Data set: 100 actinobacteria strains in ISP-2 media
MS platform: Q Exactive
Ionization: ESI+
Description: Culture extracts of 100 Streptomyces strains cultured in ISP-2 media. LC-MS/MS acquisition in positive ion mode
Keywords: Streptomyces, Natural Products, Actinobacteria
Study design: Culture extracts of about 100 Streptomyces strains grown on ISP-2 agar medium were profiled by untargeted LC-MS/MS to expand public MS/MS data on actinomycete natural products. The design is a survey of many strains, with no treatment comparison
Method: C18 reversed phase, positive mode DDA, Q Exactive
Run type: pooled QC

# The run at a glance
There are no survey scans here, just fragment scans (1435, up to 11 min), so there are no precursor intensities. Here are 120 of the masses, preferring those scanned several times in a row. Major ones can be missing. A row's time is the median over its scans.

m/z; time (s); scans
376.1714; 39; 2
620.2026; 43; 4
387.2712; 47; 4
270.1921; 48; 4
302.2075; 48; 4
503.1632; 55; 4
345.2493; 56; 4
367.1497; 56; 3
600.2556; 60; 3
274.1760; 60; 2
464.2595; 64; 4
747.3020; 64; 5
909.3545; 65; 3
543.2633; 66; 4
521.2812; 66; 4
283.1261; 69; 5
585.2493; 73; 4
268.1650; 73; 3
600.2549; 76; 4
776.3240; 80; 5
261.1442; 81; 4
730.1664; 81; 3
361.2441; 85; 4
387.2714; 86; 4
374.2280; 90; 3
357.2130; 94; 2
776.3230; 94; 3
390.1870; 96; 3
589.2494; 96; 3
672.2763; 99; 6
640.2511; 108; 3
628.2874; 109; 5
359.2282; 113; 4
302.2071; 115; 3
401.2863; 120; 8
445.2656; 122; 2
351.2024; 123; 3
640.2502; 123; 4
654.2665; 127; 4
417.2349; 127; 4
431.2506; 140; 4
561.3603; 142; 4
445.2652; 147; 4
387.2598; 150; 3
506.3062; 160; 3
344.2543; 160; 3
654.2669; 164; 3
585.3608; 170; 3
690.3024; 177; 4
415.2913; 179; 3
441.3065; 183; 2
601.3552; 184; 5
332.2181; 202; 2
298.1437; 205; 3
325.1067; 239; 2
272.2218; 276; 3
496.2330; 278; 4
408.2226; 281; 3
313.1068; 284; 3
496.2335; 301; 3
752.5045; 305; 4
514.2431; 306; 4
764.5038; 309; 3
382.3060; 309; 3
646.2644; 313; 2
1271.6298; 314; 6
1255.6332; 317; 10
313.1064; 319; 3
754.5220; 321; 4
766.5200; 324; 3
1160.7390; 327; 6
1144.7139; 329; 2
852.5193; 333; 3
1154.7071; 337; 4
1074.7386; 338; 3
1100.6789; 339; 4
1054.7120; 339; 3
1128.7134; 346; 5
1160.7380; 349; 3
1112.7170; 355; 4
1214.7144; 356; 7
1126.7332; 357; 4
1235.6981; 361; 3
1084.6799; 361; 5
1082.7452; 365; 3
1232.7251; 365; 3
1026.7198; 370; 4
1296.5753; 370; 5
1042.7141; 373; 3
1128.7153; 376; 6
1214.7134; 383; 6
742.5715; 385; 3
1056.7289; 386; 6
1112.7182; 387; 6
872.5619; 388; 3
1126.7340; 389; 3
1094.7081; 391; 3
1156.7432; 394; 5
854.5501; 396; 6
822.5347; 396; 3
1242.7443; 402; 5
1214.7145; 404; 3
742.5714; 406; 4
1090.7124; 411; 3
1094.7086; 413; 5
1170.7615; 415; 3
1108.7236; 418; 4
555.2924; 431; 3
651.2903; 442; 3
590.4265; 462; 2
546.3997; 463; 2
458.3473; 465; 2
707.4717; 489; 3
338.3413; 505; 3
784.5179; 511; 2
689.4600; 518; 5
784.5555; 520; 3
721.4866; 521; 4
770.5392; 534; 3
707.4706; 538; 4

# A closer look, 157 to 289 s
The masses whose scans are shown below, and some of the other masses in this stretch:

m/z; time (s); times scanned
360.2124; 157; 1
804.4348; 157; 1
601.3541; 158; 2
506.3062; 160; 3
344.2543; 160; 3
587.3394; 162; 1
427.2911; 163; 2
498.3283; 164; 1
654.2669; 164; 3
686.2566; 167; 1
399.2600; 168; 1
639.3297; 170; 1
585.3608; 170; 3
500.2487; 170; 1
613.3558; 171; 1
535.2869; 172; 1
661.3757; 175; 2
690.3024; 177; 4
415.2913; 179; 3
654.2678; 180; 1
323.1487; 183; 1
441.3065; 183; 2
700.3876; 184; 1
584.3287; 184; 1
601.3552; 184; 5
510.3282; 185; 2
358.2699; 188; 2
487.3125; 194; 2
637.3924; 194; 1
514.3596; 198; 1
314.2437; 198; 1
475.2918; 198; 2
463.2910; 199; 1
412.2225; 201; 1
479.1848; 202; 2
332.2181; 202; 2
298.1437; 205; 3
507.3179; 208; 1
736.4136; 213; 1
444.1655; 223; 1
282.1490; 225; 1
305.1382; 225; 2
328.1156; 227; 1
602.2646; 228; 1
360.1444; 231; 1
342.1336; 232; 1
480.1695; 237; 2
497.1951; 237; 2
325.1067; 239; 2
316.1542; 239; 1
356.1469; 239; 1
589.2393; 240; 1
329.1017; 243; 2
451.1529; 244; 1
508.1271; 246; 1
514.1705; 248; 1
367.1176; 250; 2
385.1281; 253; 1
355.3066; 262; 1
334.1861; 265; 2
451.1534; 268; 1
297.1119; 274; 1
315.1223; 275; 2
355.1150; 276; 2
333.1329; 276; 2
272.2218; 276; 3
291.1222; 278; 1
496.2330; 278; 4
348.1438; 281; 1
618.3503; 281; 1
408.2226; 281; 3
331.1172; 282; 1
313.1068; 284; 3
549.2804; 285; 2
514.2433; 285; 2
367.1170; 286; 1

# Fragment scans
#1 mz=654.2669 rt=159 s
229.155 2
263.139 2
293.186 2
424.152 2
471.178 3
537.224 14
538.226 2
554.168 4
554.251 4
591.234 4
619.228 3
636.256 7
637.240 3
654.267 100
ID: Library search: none. Ranked ion formulas (unconfirmed): C34H44N3O6S2+, score 0.17. Losses from the precursor: NH3 to 637.240, H2O to 636.256.

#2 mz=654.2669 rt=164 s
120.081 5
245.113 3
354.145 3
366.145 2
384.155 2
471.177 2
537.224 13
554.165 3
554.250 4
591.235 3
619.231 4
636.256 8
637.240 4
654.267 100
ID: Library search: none. No formula scored well. Losses from the precursor: NH3 to 637.240, H2O to 636.256, H2O + NH3 to 619.231. Low-mass fragments fit 120.081 C8H10N+.

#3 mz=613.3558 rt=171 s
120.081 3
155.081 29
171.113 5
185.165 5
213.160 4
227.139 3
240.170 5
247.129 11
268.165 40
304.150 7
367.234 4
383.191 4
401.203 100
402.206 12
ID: Ion C28H49N6O9+, likely [M+H]+ of C28H48N6O9; structure open. This scan alone may not settle the call.
Assigned peaks: m/z 401.203 C17H29N4O7+; m/z 367.234 C18H31N4O4+; m/z 304.150 C12H22N3O6+; m/z 268.165 C13H22N3O3+; m/z 247.129 C10H19N2O5+; m/z 240.170 C12H22N3O2+; m/z 185.165 C10H21N2O+; m/z 171.113 C8H15N2O2+; m/z 155.081 C7H11N2O2+

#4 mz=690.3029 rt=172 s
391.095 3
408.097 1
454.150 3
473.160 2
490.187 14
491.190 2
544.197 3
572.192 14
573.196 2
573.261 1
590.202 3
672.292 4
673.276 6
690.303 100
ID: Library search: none. No formula scored well. Losses from the precursor: NH3 to 673.276, H2O to 672.292.

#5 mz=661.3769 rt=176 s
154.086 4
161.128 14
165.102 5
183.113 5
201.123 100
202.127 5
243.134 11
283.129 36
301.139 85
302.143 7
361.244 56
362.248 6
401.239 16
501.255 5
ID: [M+H]+ of C29H52N6O11; a weak lead is Fulvivirgamide B2, CC(=O)NCCCCCN(O)C(=O)CCC(=O)NCCCCCN(O)C(=O)CCC(=O)NCCCCCN(O)C(=O)CCC(=O)O or something close to it.
Ranked candidates for C29H52N6O11 [M+H]+: Fulvivirgamide B2, CC(=O)NCCCCCN(O)C(=O)CCC(=O)NCCCCCN(O)C(=O)CCC(=O)NCCCCCN(O)C(=O)CCC(=O)O, p=0.35; N-Succinyldesferrioxamine B, CC(=O)N(O)CCCCCNC(=O)CCC(=O)N(O)CCCCCNC(=O)CCC(=O)N(O)CCCCCNC(=O)CCC(=O)O, p=0.08; other, p=0.57
Assigned peaks: m/z 501.255 C22H37N4O9+ loss of C7H16N2O2; m/z 361.244 C16H33N4O5+; m/z 301.139 C13H21N2O6+; m/z 283.129 C13H19N2O5+; m/z 243.134 C11H19N2O4+; m/z 201.123 C9H17N2O3+; m/z 183.113 C9H15N2O2+; m/z 165.102 C9H13N2O+; m/z 161.128 C7H17N2O2+; m/z 154.086 C8H12NO2+

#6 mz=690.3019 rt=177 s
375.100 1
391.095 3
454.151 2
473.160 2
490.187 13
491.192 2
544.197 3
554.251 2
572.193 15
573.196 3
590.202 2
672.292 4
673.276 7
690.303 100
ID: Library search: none. No formula scored well. Losses from the precursor: NH3 to 673.276, H2O to 672.292.

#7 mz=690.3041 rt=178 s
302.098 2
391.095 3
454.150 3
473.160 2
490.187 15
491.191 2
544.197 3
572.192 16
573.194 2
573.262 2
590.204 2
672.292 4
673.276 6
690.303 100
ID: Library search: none. No formula scored well. Losses from the precursor: NH3 to 673.276.

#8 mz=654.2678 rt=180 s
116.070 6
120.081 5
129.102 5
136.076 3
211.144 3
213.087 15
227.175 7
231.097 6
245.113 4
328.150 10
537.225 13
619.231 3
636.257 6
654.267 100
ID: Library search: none. Ranked ion formulas (unconfirmed): C31H37FN7O8+, score 0.87. Top candidate: [M+H]+ of C31H36FN7O8. Under C31H37FN7O8+: fragment formulas: 636.257 C31H35FN7O7+, 619.231 C31H32FN6O7+, 231.097 C9H15N2O5+, 227.175 C12H23N2O2+, 213.087 C9H13N2O4+, 211.144 C11H19N2O2+, 136.076 C8H10NO+, 129.102 C6H13N2O+, 120.081 C8H10N+, 116.070 C5H10NO2+. Losses from the precursor: H2O to 636.257, H2O + NH3 to 619.231.

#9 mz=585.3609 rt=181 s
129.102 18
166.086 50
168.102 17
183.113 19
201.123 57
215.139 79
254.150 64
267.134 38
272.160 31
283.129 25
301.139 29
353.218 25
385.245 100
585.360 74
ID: Ion C27H49N6O8+, likely [M+H]+ of C27H48N6O8; structure open.
Assigned peaks: m/z 585.360 precursor; m/z 385.245 C18H33N4O5+; m/z 353.218 C17H29N4O4+; m/z 301.139 C13H21N2O6+; m/z 283.129 C13H19N2O5+; m/z 272.160 C12H22N3O4+; m/z 267.134 C13H19N2O4+; m/z 254.150 C12H20N3O3+; m/z 215.139 C10H19N2O3+; m/z 201.123 C9H17N2O3+; m/z 183.113 C9H15N2O2+; m/z 168.102 C9H14NO2+; m/z 166.086 C9H12NO2+; m/z 129.102 C6H13N2O+

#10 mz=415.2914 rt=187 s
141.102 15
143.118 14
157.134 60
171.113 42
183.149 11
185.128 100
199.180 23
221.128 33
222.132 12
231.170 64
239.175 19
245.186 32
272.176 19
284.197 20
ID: Ion formula probably C20H39N4O5+.
Assigned peaks: m/z 284.197 C14H26N3O3+ loss of C6H13NO2; m/z 245.186 C12H25N2O3+ loss of C8H14N2O2; m/z 239.175 C13H23N2O2+ loss of C7H16N2O3; m/z 231.170 C11H23N2O3+ loss of C9H16N2O2; m/z 221.128 C12H17N2O2+; m/z 199.180 C11H23N2O+; m/z 185.128 C9H17N2O2+; m/z 183.149 C10H19N2O+; m/z 171.113 C8H15N2O2+; m/z 157.134 C8H17N2O+; m/z 143.118 C7H15N2O+; m/z 141.102 C7H13N2O+

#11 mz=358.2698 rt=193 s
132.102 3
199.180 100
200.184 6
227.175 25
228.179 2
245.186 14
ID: Ion C18H36N3O4+, likely [M+H]+ of C18H35N3O4; structure open.
Ranked candidates for C18H35N3O4 [M+H]+: Leu-leu-leu, CC(C)CC(N)C(=O)NC(CC(C)C)C(=O)NC(CC(C)C)C(=O)O, p=0.17; Ile-Ile-Ile, CCC(C)C(N)C(=O)NC(C(=O)NC(C(=O)O)C(C)CC)C(C)CC, p=0.03; other, p=0.80
Assigned peaks: m/z 245.186 C12H25N2O3+ loss of C6H11NO; m/z 227.175 C12H23N2O2+ loss of C6H13NO2; m/z 199.180 C11H23N2O+ loss of C7H13NO3

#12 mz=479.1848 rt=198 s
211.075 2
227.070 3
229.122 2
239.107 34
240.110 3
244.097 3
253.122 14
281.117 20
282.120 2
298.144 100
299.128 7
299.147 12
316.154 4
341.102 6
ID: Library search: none. Ranked ion formulas (unconfirmed): C23H31N2O7S+, score 0.19.

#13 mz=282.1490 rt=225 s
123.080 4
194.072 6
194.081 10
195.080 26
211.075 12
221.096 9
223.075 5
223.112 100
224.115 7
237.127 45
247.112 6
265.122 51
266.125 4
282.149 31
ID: Ion formula C18H20NO2+; adduct and structure open.
Assigned peaks: m/z 282.149 precursor; m/z 265.122 C18H17O2+ loss of NH3; m/z 247.112 C18H15O+ loss of H2O + NH3; m/z 237.127 C17H17O+ loss of CH3NO; m/z 223.112 C16H15O+ loss of C2H5NO; m/z 223.075 C15H11O2+ loss of C3H9N; m/z 221.096 C16H13O+ loss of C2H7NO; m/z 211.075 C14H11O2+ loss of C4H9N; m/z 195.080 C14H11O+ loss of C4H9NO; m/z 123.080 C8H11O+ loss of C10H9NO

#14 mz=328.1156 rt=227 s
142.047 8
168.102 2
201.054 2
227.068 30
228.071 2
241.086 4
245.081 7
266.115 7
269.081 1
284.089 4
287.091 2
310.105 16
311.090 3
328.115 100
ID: Ion C16H19NNaO5+, likely [M+Na]+ of C16H19NO5; structure open.
Assigned peaks: m/z 328.115 precursor; m/z 311.090 C16H16NaO5+ loss of NH3; m/z 310.105 C16H17NNaO4+ loss of H2O; m/z 287.091 C16H15O5+; m/z 284.089 C14H15NNaO4+ loss of C2H4O; m/z 269.081 C16H13O4+; m/z 266.115 C15H17NNaO2+ loss of CH2O3; m/z 245.081 C14H13O4+ loss of C2H6NNaO; m/z 241.086 C15H13O3+; m/z 227.068 C12H12NaO3+ loss of C4H7NO2; m/z 201.054 C12H9O3+ loss of C4H10NNaO2; m/z 168.102 C9H14NO2+ loss of C7H5NaO3; m/z 142.047 C4H9NNaO3+ loss of C12H10O2

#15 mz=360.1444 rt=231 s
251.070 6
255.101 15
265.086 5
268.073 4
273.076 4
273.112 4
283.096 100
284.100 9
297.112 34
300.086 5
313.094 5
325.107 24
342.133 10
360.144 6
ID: Ion formula C19H22NO6+; adduct and structure open.
Assigned peaks: m/z 360.144 precursor; m/z 342.133 C19H20NO5+ loss of H2O; m/z 325.107 C19H17O5+ loss of H2O + NH3; m/z 300.086 C16H14NO5+ loss of C3H8O; m/z 297.112 C18H17O4+ loss of CH5NO2; m/z 283.096 C17H15O4+ loss of C2H7NO2; m/z 265.086 C17H13O3+; m/z 255.101 C16H15O3+ loss of C3H7NO3; m/z 251.070 C16H11O3+

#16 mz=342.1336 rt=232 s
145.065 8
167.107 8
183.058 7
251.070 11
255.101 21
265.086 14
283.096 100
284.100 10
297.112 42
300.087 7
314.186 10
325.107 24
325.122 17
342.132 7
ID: Ion formula probably C19H20NO5+.
Assigned peaks: m/z 342.132 precursor; m/z 325.107 C19H17O5+ loss of NH3; m/z 300.087 C16H14NO5+ loss of C3H6; m/z 297.112 C18H17O4+ loss of CH3NO; m/z 283.096 C17H15O4+ loss of C2H5NO; m/z 265.086 C17H13O3+ loss of C2H7NO2; m/z 255.101 C16H15O3+ loss of C3H5NO2; m/z 251.070 C16H11O3+ loss of C3H9NO2; m/z 167.107 C10H15O2+ loss of C9H5NO3; m/z 145.065 C10H9O+ loss of C9H11NO4

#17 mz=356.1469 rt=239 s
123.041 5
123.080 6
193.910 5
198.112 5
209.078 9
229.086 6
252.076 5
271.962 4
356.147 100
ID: Ion formula probably C18H23NNaO5+.
Ranked candidates for C18H23NO5 [M+Na]+: COc1ccc(OC)c(NC(=O)C23CCC(C)(C(=O)O2)C3(C)C)c1, p=0.17; O=C(O)C(Cc1ccccc1)NC(=O)C1COC2(CCCCC2)O1, p=0.04; other, p=0.79
Assigned peaks: m/z 356.147 precursor; m/z 252.076 C14H13NaO3+•; m/z 229.086 C14H13O3+ loss of C4H10NNaO2; m/z 209.078 C9H14NaO4+ loss of C9H9NO; m/z 198.112 C10H16NO3+ loss of C8H7NaO2; m/z 123.080 C8H11O+; m/z 123.041 C5H8NaO2+

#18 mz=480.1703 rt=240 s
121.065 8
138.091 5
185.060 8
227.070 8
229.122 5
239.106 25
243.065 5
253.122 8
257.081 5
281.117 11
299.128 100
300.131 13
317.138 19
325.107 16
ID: Ion formula probably C23H30NO8S+.
Assigned peaks: m/z 325.107 C19H17O5+; m/z 317.138 C18H21O5+ loss of C5H9NO3S; m/z 299.128 C18H19O4+ loss of C5H11NO4S; m/z 281.117 C18H17O3+ loss of C5H13NO5S; m/z 257.081 C15H13O4+; m/z 253.122 C17H17O2+; m/z 243.065 C14H11O4+; m/z 239.106 C16H15O2+; m/z 229.122 C15H17O2+; m/z 227.070 C14H11O3+; m/z 185.060 C12H9O2+; m/z 138.091 C8H12NO+; m/z 121.065 C8H9O+

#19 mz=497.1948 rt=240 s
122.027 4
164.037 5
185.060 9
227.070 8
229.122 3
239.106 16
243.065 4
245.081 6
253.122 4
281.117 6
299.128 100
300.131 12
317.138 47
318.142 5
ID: Ion C23H33N2O8S+, likely [M+NH4]+ of C23H29NO8S; structure open.
Assigned peaks: m/z 164.037 C5H10NO3S+

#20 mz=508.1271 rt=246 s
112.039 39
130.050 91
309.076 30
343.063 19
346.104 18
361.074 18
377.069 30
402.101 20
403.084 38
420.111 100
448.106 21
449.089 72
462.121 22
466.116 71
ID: Ion C23H26NO10S+, likely [M+H]+ of C23H25NO10S; structure open.
Assigned peaks: m/z 466.116 C21H24NO9S+ loss of C2H2O; m/z 462.121 C22H24NO8S+ loss of CH2O2; m/z 449.089 C21H21O9S+ loss of C2H5NO; m/z 448.106 C21H22NO8S+ loss of C2H4O2; m/z 420.111 C20H22NO7S+ loss of C3H4O3; m/z 403.084 C20H19O7S+ loss of C3H7NO3; m/z 402.101 C20H20NO6S+ loss of C3H6O4; m/z 377.069 C18H17O7S+ loss of C5H9NO3; m/z 361.074 C18H17O6S+ loss of C5H9NO4; m/z 346.104 C18H18O7+•; m/z 343.063 C18H15O5S+ loss of C5H11NO5; m/z 309.076 C18H13O5+ loss of C5H13NO5S; m/z 130.050 C5H8NO3+; m/z 112.039 C5H6NO2+

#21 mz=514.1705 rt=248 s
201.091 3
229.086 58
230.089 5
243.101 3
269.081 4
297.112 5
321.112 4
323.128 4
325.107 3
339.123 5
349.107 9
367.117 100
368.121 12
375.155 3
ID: Ion formula C26H28NO10+; adduct and structure open.
Assigned peaks: m/z 367.117 C21H19O6+ loss of C5H9NO4; m/z 349.107 C21H17O5+ loss of C5H11NO5; m/z 339.123 C20H19O5+ loss of C6H9NO5; m/z 323.128 C20H19O4+ loss of C6H9NO6; m/z 321.112 C20H17O4+ loss of C6H11NO6; m/z 297.112 C18H17O4+; m/z 229.086 C14H13O3+

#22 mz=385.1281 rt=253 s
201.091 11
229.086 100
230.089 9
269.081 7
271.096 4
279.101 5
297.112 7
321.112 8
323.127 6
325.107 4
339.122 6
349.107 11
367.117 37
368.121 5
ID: Ion formula C21H21O7+; adduct and structure open.
Assigned peaks: m/z 367.117 C21H19O6+ loss of H2O; m/z 349.107 C21H17O5+ loss of 2 H2O; m/z 339.122 C20H19O5+ loss of CH2O2; m/z 325.107 C19H17O5+ loss of C2H4O2; m/z 323.127 C20H19O4+ loss of CH2O3; m/z 321.112 C20H17O4+ loss of CH2O2 + H2O; m/z 297.112 C18H17O4+ loss of C3H4O3; m/z 279.101 C18H15O3+ loss of C3H6O4; m/z 271.096 C16H15O4+ loss of C5H6O3; m/z 269.081 C16H13O4+ loss of C5H8O3; m/z 229.086 C14H13O3+ loss of C7H8O4; m/z 201.091 C13H13O2+ loss of C8H8O5

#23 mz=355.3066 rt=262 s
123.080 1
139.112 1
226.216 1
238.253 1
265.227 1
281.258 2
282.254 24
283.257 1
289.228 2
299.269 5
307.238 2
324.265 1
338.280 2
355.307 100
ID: Ion C19H39N4O2+, likely [M+H]+ of C19H38N4O2; structure open.
Assigned peaks: m/z 355.307 precursor; m/z 338.280 C19H36N3O2+ loss of NH3; m/z 299.269 C17H35N2O2+ loss of C2H4N2; m/z 282.254 C16H32N3O+ loss of C3H7NO; m/z 281.258 C17H33N2O+ loss of C2H6N2O

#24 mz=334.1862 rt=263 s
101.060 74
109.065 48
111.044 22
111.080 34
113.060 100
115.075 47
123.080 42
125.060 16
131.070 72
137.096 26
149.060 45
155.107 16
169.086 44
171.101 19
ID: Ion C15H28NO7+, likely [M+NH4]+ of C15H24O7; structure open.
Assigned peaks: m/z 171.101 C9H15O3+ loss of C6H13NO4; m/z 169.086 C9H13O3+ loss of C6H15NO4; m/z 155.107 C9H15O2+ loss of C6H13NO5; m/z 149.060 C9H9O2+; m/z 137.096 C9H13O+ loss of C6H15NO6; m/z 131.070 C6H11O3+; m/z 125.060 C7H9O2+; m/z 123.080 C8H11O+; m/z 115.075 C6H11O2+; m/z 113.060 C6H9O2+; m/z 111.080 C7H11O+; m/z 111.044 C6H7O2+; m/z 109.065 C7H9O+; m/z 101.060 C5H9O2+

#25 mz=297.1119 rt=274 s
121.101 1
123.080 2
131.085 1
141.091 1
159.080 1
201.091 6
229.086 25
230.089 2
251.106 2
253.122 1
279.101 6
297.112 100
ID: Ion formula C18H17O4+; adduct and structure open.
Assigned peaks: m/z 297.112 precursor; m/z 279.101 C18H15O3+ loss of H2O; m/z 251.106 C17H15O2+ loss of CH2O2; m/z 229.086 C14H13O3+ loss of C4H4O; m/z 201.091 C13H13O2+ loss of C5H4O2; m/z 159.080 C11H11O+ loss of C7H6O3; m/z 123.080 C8H11O+ loss of C10H6O3

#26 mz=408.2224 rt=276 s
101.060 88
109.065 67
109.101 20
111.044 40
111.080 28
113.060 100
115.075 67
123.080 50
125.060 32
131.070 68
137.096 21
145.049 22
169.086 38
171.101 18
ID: Ion C18H34NO9+, likely [M+NH4]+ of C18H30O9; structure open.
Assigned peaks: m/z 171.101 C9H15O3+; m/z 169.086 C9H13O3+; m/z 145.049 C6H9O4+; m/z 137.096 C9H13O+; m/z 131.070 C6H11O3+; m/z 125.060 C7H9O2+; m/z 123.080 C8H11O+; m/z 115.075 C6H11O2+; m/z 113.060 C6H9O2+; m/z 111.080 C7H11O+; m/z 111.044 C6H7O2+; m/z 109.101 C8H13+; m/z 109.065 C7H9O+; m/z 101.060 C5H9O2+

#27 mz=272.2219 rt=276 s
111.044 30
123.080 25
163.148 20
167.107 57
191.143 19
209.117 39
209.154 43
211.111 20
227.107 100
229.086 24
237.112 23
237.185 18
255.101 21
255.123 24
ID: Ion formula C15H30NO3+; adduct and structure open. This scan alone may not settle the call. Some main peaks are unassigned, so the spectrum may be mixed.

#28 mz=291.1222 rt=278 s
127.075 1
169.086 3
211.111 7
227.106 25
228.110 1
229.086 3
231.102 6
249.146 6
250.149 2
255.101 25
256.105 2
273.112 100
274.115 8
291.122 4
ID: Ion C16H19O5+, likely [M+H]+ of C16H18O5; structure open.
Assigned peaks: m/z 291.122 precursor; m/z 273.112 C16H17O4+ loss of H2O; m/z 255.101 C16H15O3+ loss of 2 H2O; m/z 231.102 C14H15O3+ loss of C2H4O2; m/z 227.106 C15H15O2+ loss of CH2O2 + H2O; m/z 211.111 C15H15O+ loss of CH4O4

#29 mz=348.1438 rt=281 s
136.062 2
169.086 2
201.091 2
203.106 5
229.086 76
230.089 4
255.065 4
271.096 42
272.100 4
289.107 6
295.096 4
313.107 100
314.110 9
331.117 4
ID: Ion C18H22NO6+, likely [M+NH4]+ of C18H18O6; structure open.
Ranked candidates for C18H18O6 [M+NH4]+: CCCC1(O)CC(=O)c2c(Cc3cc(O)cc(=O)o3)cccc2O1, p=0.11; Phaeochromycin B, CCCc1cc(O)c2c(c1-c1cc(O)cc(=O)o1)CC(O)CC2=O, p=0.04; other, p=0.85
Assigned peaks: m/z 331.117 C18H19O6+ loss of NH3; m/z 313.107 C18H17O5+ loss of H2O + NH3; m/z 295.096 C18H15O4+ loss of 2 H2O + NH3; m/z 289.107 C16H17O5+ loss of C2H5NO; m/z 271.096 C16H15O4+ loss of C2H7NO2; m/z 229.086 C14H13O3+ loss of C4H9NO3; m/z 203.106 C13H15O2+ loss of C5H7NO4

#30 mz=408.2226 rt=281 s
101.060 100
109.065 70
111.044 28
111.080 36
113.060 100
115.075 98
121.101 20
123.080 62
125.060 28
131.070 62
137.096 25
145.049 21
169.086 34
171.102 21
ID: Ion C18H34NO9+, likely [M+NH4]+ of C18H30O9; structure open.
Assigned peaks: m/z 171.102 C9H15O3+; m/z 169.086 C9H13O3+; m/z 145.049 C6H9O4+; m/z 137.096 C9H13O+; m/z 131.070 C6H11O3+; m/z 125.060 C7H9O2+; m/z 123.080 C8H11O+; m/z 121.101 C9H13+; m/z 115.075 C6H11O2+; m/z 113.060 C6H9O2+; m/z 111.080 C7H11O+; m/z 111.044 C6H7O2+; m/z 109.065 C7H9O+; m/z 101.060 C5H9O2+

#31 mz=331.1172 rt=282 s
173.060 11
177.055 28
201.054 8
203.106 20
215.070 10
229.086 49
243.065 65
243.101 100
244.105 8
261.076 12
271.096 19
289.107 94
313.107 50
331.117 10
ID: Appears at about the same time as scan 29, and together they fit one molecule, C18H18O6, as [M+NH4]+ there and [M+H]+ here. So this ion is probably C18H19O6+.
Ranked candidates for C18H18O6 [M+H]+: CCCC1(O)CC(=O)c2c(Cc3cc(O)cc(=O)o3)cccc2O1, p=0.12; Phaeochromycin B, CCCc1cc(O)c2c(c1-c1cc(O)cc(=O)o1)CC(O)CC2=O, p=0.06; other, p=0.82
Assigned peaks: m/z 331.117 precursor; m/z 313.107 C18H17O5+ loss of H2O; m/z 289.107 C16H17O5+ loss of C2H2O; m/z 271.096 C16H15O4+ loss of C2H4O2; m/z 261.076 C14H13O5+ loss of C4H6O; m/z 243.101 C15H15O3+ loss of C3H4O3; m/z 243.065 C14H11O4+ loss of C4H8O2; m/z 229.086 C14H13O3+ loss of C4H6O3; m/z 215.070 C13H11O3+ loss of C5H8O3; m/z 203.106 C13H15O2+ loss of C5H4O4; m/z 201.054 C12H9O3+ loss of C6H10O3; m/z 177.055 C10H9O3+ loss of C8H10O3; m/z 173.060 C11H9O2+ loss of C7H10O4

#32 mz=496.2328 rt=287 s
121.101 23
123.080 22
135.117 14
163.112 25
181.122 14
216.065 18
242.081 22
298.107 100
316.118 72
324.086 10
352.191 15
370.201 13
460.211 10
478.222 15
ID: Ion formula C28H34NO7+; adduct and structure open.
Assigned peaks: m/z 478.222 C28H32NO6+ loss of H2O; m/z 460.211 C28H30NO5+ loss of 2 H2O; m/z 370.201 C22H28NO4+ loss of C6H6O3; m/z 352.191 C22H26NO3+ loss of C6H8O4; m/z 324.086 C18H14NO5+ loss of C10H20O2; m/z 316.118 C17H18NO5+ loss of C11H16O2; m/z 298.107 C17H16NO4+ loss of C11H18O3; m/z 242.081 C14H12NO3+; m/z 216.065 C12H10NO3+; m/z 181.122 C11H17O2+; m/z 163.112 C11H15O+; m/z 135.117 C10H15+; m/z 123.080 C8H11O+; m/z 121.101 C9H13+

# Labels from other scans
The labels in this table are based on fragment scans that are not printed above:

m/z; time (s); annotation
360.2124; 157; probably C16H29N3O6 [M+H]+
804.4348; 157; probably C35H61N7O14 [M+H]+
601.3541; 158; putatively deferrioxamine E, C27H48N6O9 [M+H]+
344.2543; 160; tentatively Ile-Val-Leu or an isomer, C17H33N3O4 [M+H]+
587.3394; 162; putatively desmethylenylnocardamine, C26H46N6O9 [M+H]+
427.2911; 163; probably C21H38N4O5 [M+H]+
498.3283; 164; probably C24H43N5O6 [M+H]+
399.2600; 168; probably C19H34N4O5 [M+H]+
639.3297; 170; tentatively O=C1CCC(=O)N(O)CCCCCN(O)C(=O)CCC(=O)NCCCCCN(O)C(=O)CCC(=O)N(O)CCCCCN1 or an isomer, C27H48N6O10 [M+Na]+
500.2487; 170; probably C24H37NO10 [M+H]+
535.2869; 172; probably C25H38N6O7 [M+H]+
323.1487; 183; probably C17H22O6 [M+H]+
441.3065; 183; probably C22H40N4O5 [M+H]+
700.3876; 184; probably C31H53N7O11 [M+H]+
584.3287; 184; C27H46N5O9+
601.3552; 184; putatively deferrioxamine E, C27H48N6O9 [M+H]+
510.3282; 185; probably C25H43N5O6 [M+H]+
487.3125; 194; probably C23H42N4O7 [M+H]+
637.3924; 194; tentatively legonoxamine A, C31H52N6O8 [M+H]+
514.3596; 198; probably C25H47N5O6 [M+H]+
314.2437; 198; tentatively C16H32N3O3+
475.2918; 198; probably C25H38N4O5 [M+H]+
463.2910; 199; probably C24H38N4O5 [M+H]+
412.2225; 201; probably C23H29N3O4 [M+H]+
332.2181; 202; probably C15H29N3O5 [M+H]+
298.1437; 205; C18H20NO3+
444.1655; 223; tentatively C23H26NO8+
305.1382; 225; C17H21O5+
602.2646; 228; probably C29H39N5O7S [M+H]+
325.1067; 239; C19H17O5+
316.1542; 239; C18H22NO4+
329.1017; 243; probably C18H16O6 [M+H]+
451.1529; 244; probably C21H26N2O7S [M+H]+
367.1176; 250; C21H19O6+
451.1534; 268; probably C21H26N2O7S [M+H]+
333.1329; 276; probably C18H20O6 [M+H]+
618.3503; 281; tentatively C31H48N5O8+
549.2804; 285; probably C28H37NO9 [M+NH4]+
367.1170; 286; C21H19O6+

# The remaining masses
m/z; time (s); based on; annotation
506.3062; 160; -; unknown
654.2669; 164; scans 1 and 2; unknown
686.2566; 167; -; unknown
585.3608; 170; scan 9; probably C27H48N6O8 [M+H]+
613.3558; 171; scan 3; probably C28H48N6O9 [M+H]+
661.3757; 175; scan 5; tentatively Fulvivirgamide B2 or an isomer, C29H52N6O11 [M+H]+
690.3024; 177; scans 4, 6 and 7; unknown
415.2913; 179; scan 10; tentatively C20H39N4O5+
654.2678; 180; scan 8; unknown
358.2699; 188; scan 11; probably C18H35N3O4 [M+H]+
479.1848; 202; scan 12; unknown
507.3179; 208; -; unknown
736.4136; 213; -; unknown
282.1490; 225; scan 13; C18H20NO2+
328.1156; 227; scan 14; probably C16H19NO5 [M+Na]+
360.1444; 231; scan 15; C19H22NO6+
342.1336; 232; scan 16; tentatively C19H20NO5+
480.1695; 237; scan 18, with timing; probably [M+H]+ of the molecule that gives 497.1951 (C23H29NO8S)
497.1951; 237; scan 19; probably C23H29NO8S [M+NH4]+
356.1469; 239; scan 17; tentatively C18H23NNaO5+
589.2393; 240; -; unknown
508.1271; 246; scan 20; probably C23H25NO10S [M+H]+
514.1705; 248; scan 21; C26H28NO10+
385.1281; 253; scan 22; C21H21O7+
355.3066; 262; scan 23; probably C19H38N4O2 [M+H]+
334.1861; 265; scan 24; probably C15H24O7 [M+NH4]+
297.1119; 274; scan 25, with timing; probably [M+H-2H2O]+ of the molecule that gives 333.1329 (C18H20O6)
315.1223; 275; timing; probably [M+H-H2O]+ of the molecule that gives 333.1329 (C18H20O6)
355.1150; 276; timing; probably [M+Na]+ of the molecule that gives 333.1329 (C18H20O6)
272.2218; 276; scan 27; probably C15H30NO3+ (the spectrum may be mixed)
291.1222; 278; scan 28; probably C16H18O5 [M+H]+
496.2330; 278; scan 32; C28H34NO7+
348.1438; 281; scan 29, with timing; probably [M+NH4]+ of the molecule that gives 331.1172 (C18H18O6)
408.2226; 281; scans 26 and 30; probably C18H30O9 [M+NH4]+
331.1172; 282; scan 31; probably C18H18O6 [M+H]+
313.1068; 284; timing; probably [M+H-H2O]+ of the molecule that gives 331.1172 (C18H18O6)
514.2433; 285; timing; probably [M+H-H2O]+ of the molecule that gives 549.2804 (C28H37NO9)

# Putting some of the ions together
- At 237 s, 2 masses probably come from one molecule, C23H29NO8S: 497.1951 [M+NH4]+ and 480.1695 [M+H]+.
- At 276 s, 4 masses probably come from one molecule, C18H20O6: 333.1329 [M+H]+, 355.1150 [M+Na]+, 315.1223 [M+H-H2O]+ and 297.1119 [M+H-2H2O]+.
- At 282 s, 3 masses probably come from one molecule, C18H18O6: 331.1172 [M+H]+, 348.1438 [M+NH4]+ and 313.1068 [M+H-H2O]+.
- At 285 s, 2 masses probably come from one molecule, C28H37NO9: 549.2804 [M+NH4]+ and 514.2433 [M+H-H2O]+.